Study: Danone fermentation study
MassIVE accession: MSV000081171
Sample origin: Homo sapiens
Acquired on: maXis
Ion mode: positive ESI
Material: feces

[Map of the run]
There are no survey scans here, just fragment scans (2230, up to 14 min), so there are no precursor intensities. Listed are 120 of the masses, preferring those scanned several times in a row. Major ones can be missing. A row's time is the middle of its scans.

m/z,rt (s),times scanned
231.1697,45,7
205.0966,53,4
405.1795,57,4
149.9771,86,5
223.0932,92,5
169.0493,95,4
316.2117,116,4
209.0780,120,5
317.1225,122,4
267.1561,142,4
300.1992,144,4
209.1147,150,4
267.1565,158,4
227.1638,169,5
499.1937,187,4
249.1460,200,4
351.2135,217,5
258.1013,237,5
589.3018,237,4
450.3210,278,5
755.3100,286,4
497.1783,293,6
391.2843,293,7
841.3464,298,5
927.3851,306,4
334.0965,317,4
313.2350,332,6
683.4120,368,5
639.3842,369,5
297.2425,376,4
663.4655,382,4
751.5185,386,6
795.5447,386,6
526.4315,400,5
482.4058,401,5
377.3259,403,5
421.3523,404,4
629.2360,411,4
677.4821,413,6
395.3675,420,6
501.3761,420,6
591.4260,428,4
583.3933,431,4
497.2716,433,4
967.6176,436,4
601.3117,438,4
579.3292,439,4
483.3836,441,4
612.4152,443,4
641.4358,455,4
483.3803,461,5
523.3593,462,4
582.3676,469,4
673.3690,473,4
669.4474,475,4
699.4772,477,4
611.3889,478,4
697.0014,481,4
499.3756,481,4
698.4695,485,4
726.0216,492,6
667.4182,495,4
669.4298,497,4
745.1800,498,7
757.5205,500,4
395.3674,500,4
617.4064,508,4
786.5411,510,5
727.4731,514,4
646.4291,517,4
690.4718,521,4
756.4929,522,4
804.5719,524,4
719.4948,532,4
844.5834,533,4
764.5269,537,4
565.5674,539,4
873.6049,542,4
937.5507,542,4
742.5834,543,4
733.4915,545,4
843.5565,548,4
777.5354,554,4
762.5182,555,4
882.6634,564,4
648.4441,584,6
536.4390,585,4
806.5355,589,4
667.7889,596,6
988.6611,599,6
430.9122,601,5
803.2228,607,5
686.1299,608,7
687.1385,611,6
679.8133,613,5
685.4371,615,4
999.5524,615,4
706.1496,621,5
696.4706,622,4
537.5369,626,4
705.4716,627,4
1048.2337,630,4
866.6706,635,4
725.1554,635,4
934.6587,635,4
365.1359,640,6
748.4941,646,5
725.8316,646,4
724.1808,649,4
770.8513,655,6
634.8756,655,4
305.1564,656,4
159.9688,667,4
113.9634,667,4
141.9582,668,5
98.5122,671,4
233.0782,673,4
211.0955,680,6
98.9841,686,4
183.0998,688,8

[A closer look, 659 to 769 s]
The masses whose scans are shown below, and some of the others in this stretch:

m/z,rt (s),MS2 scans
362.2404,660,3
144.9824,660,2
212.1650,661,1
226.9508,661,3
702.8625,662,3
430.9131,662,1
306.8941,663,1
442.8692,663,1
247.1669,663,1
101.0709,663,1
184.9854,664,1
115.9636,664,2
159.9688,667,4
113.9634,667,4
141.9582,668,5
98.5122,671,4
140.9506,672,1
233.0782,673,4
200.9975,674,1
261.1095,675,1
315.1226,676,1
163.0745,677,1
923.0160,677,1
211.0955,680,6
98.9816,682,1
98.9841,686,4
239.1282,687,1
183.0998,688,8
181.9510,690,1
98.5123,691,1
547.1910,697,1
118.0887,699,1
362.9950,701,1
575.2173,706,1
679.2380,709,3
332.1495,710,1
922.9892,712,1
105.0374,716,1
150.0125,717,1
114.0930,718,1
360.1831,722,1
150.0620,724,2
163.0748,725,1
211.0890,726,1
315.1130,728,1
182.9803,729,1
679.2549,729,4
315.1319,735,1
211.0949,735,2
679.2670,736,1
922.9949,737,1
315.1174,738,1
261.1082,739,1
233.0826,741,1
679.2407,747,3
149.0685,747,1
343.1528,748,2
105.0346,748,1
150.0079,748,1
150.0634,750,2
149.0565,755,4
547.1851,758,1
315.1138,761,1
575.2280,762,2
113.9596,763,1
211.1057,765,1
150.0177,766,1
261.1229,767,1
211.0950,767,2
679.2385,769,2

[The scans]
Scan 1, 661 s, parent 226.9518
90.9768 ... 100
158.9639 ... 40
Likely salt cluster ion.

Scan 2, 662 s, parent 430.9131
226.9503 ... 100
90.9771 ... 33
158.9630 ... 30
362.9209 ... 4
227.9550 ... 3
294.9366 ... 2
Likely salt cluster ion.

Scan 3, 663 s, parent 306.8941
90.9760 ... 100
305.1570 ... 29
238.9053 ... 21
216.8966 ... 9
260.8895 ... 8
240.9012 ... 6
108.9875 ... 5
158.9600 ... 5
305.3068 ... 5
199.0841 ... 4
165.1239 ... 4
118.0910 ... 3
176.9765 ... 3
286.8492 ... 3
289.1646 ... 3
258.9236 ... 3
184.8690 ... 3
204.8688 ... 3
Likely inorganic or metal-containing ion.

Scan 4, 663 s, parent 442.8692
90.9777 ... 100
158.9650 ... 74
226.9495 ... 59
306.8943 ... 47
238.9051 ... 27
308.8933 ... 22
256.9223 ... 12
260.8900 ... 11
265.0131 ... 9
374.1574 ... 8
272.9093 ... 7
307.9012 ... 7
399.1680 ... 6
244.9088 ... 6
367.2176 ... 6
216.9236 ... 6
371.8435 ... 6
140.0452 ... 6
Likely inorganic or metal-containing ion.

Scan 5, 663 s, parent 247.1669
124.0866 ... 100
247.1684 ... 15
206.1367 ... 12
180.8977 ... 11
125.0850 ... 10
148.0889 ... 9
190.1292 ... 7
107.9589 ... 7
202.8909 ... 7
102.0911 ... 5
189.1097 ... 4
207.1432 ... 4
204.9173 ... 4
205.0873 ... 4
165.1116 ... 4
Ion formula C12H19N6+; adduct and structure open. A better scan would help confirm this.
Peak formulas, by exact mass:
  247.1684 C12H19N6+ precursor
  124.0866 C6H10N3+ loss of C6H9N3

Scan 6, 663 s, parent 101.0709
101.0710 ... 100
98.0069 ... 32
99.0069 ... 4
Ion formula probably C4H9N2O+.

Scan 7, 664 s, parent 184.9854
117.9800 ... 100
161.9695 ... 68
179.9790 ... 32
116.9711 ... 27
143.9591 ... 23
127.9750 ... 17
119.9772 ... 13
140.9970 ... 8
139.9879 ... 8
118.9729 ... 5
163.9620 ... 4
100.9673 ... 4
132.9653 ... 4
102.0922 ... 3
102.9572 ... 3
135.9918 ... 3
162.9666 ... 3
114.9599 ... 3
Likely inorganic or metal-containing ion.

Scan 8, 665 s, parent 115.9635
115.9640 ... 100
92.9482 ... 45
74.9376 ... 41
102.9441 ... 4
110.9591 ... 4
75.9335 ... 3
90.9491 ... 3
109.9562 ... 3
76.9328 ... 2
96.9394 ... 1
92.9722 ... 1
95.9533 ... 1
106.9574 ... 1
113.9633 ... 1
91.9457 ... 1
Likely inorganic or metal-containing ion.

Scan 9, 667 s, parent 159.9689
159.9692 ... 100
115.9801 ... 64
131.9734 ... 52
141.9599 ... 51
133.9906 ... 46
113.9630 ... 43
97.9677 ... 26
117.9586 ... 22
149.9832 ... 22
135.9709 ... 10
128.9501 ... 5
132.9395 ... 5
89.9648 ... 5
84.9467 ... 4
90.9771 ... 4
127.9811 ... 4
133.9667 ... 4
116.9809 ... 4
Likely inorganic or metal-containing ion.

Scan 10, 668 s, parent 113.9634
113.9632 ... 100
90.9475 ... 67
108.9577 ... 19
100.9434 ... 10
Likely inorganic or metal-containing ion.

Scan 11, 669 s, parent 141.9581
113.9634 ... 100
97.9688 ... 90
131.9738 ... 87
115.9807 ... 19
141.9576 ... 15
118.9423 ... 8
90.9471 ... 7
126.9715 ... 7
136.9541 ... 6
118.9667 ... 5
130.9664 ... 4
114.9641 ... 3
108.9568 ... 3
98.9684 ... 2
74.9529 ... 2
Likely inorganic or metal-containing ion.

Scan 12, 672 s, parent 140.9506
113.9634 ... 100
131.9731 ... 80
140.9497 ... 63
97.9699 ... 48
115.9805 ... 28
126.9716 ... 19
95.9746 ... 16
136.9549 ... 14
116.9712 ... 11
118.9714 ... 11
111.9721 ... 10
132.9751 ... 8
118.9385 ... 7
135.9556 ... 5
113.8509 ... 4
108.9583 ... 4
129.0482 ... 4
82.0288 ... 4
Likely inorganic or metal-containing ion.

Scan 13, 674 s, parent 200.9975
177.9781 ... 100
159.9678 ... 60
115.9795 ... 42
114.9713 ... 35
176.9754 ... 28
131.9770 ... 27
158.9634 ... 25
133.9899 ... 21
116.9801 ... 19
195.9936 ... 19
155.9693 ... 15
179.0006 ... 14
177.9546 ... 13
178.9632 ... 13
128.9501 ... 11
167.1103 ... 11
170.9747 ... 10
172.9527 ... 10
Likely inorganic or metal-containing ion.

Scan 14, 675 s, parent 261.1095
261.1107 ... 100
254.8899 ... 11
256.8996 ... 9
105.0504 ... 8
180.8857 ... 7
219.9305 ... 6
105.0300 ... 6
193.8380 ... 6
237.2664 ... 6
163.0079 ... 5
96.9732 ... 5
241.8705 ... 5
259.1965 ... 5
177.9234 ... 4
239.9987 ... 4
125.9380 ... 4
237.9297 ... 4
Ion formula probably C13H18NaO4+. This ion alone may not settle the call.

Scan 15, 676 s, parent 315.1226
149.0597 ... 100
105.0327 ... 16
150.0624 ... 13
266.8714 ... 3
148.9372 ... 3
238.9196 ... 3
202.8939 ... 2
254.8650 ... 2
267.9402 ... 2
Likely Diethylene glycol dibenzoate, O=C(OCCOCCOC(=O)c1ccccc1)c1ccccc1 (C18H18O5, [M+H]+). A better scan would help confirm this.
Candidates for C18H18O5 [M+H]+, with the chance of each:
  Diethylene glycol dibenzoate, O=C(OCCOCCOC(=O)c1ccccc1)c1ccccc1, p=0.83
  something else, p=0.17
Peak formulas, by exact mass:
  149.0597 C9H9O2+ loss of C9H10O3
  105.0327 C7H5O+ benzoyl

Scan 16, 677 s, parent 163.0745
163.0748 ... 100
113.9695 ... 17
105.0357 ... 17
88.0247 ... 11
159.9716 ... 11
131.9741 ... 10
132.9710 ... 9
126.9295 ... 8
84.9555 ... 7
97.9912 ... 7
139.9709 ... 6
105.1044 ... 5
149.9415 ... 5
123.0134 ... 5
Ion formula probably C10H11O2+. A better scan would help confirm this.

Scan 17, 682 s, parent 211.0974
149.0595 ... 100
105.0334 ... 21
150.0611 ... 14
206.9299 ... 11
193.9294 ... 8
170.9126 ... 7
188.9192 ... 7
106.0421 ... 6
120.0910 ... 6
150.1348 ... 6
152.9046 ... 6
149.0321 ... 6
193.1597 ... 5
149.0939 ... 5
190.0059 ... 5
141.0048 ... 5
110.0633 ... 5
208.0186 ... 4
[M+H]+ of C11H14O4; best candidate, uncertain: 2-(2-Hydroxyethoxy)ethyl benzoate, O=C(OCCOCCO)c1ccccc1. A better scan would help confirm this.
Candidates for C11H14O4 [M+H]+, with the chance of each:
  2-(2-Hydroxyethoxy)ethyl benzoate, O=C(OCCOCCO)c1ccccc1, p=0.65
  something else, p=0.35
Peak formulas, by exact mass:
  149.0595 C9H9O2+ loss of C2H6O2
  105.0334 C7H5O+ loss of C4H10O3

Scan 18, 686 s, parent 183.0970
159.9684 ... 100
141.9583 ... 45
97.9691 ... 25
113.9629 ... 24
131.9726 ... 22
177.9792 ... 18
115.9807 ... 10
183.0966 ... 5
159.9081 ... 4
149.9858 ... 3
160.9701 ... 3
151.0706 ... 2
Likely inorganic or metal-containing ion.

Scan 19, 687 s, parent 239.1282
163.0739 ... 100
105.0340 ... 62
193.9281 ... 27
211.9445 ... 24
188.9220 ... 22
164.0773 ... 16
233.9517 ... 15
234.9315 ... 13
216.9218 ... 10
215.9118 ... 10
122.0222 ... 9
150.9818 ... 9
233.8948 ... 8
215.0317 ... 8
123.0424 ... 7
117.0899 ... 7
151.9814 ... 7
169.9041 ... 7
Ion formula probably C13H19O4+.

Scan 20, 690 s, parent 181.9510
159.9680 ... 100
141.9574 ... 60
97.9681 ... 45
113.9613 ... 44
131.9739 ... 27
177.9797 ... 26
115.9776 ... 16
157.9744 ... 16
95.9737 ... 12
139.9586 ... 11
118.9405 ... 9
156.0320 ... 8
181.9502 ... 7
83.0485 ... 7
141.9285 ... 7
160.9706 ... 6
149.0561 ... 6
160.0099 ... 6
Likely inorganic or metal-containing ion.

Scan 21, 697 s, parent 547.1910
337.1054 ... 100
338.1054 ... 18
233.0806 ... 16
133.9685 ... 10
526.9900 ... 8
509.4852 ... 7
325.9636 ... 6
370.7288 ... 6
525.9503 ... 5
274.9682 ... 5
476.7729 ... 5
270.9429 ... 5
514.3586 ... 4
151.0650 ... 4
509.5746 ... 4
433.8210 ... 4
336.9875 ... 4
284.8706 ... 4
Ion formula probably C30H31N2O6S+. A better scan would help confirm this.
Peak formulas, by exact mass:
  338.1054 C16H20NO5S+
  233.0806 C13H13O4+

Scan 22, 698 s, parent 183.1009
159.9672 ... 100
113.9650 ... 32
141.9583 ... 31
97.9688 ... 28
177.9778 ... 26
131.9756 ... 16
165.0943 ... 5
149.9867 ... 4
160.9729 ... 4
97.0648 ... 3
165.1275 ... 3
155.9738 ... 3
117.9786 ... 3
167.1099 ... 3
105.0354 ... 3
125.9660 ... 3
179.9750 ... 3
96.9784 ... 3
Likely inorganic or metal-containing ion.

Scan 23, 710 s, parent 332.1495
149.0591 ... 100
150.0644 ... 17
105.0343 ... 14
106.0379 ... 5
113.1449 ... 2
Ion formula probably C18H22NO5+. This ion alone may not settle the call.
Peak formulas, by exact mass:
  149.0591 C9H9O2+ loss of C9H13NO3
  105.0343 C7H5O+

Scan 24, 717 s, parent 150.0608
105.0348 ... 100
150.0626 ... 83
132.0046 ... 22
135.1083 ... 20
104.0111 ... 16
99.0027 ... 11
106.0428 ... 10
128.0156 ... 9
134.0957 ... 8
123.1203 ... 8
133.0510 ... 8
No annotation.

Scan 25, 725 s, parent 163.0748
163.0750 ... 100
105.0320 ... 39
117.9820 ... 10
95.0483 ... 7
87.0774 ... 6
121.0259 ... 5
Ion formula C10H11O2+; adduct and structure open. A better scan would help confirm this.

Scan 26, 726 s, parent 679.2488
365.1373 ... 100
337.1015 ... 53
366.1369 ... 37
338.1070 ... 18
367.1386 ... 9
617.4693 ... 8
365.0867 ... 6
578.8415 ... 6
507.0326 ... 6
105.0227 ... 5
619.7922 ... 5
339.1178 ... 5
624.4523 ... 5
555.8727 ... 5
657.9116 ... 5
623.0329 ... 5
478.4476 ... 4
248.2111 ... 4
Candidate ion formulas, none certain: C27H43N4O14S+ 0.31; C35H39N2O12+ 0.08.

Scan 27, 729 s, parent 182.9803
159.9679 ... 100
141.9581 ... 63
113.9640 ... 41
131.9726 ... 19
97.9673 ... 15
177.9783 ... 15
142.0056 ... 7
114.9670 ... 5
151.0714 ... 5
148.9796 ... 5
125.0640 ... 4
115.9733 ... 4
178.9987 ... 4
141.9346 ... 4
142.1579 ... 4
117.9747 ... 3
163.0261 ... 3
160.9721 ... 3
Likely inorganic or metal-containing ion.

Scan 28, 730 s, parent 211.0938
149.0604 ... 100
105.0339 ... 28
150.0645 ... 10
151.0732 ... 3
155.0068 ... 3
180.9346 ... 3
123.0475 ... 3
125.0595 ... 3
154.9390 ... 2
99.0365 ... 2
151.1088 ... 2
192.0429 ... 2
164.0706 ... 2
Ion formula probably C9H16NaO4+. A better scan would help confirm this.

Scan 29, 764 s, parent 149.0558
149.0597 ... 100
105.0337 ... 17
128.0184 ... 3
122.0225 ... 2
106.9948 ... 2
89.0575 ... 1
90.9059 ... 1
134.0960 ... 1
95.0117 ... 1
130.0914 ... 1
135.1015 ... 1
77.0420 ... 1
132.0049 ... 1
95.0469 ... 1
Not annotated.

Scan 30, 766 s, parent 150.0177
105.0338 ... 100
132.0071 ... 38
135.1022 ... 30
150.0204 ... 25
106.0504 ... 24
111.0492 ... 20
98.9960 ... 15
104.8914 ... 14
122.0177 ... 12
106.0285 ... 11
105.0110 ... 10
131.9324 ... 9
Mass differences fit H2O to 132.0071, CO2 to 106.0285.

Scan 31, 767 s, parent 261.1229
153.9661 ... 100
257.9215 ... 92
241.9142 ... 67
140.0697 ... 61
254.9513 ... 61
Ion formula probably C14H17N2O3+.

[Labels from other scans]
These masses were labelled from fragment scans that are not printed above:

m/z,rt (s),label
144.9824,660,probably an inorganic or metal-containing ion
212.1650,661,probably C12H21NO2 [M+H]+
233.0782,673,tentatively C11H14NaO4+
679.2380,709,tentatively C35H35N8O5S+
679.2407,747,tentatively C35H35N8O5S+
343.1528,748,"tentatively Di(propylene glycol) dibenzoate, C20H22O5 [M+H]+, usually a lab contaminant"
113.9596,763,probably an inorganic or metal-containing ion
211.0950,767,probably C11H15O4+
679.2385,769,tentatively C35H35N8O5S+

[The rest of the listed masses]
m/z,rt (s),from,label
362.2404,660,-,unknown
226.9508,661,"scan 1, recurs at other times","probably a salt cluster ion (perhaps background, or a peak's tail)"
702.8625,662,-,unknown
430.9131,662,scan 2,probably a salt cluster ion
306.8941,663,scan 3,probably an inorganic or metal-containing ion
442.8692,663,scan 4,probably an inorganic or metal-containing ion
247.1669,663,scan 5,probably C12H19N6+
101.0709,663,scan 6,tentatively C4H9N2O+
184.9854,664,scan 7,probably an inorganic or metal-containing ion
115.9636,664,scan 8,probably an inorganic or metal-containing ion
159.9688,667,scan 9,probably an inorganic or metal-containing ion
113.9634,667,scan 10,probably an inorganic or metal-containing ion
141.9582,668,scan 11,probably an inorganic or metal-containing ion
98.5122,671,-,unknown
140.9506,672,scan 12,probably an inorganic or metal-containing ion
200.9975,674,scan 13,probably an inorganic or metal-containing ion
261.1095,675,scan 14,tentatively C13H18NaO4+
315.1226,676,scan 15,"likely Diethylene glycol dibenzoate, C18H18O5 [M+H]+, usually a lab contaminant"
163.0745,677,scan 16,tentatively C10H11O2+
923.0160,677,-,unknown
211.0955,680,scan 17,"tentatively 2-(2-Hydroxyethoxy)ethyl benzoate, C11H14O4 [M+H]+, usually a lab contaminant"
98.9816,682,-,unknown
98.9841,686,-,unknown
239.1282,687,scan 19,tentatively C13H19O4+
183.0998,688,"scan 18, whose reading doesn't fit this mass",unknown
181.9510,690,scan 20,probably an inorganic or metal-containing ion
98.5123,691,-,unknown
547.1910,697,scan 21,tentatively C30H31N2O6S+
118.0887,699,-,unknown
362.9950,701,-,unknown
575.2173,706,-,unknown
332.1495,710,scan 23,tentatively C18H22NO5+
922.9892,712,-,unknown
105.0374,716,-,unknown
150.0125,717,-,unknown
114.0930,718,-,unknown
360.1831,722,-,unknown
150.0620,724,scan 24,unknown
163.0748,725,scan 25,probably C10H11O2+
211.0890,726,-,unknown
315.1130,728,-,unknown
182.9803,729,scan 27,probably an inorganic or metal-containing ion
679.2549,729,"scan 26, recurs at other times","unknown (perhaps background, or a peak's tail)"
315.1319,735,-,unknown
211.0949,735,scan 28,tentatively C9H16NaO4+
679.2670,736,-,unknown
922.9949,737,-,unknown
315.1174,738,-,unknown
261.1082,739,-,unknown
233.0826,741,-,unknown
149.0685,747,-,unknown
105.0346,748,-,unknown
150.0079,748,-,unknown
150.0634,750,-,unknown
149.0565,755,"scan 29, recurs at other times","unknown (perhaps background, or a peak's tail)"
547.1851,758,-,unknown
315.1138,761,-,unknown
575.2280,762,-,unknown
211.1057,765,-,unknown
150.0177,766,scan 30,unknown
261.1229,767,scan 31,tentatively C14H17N2O3+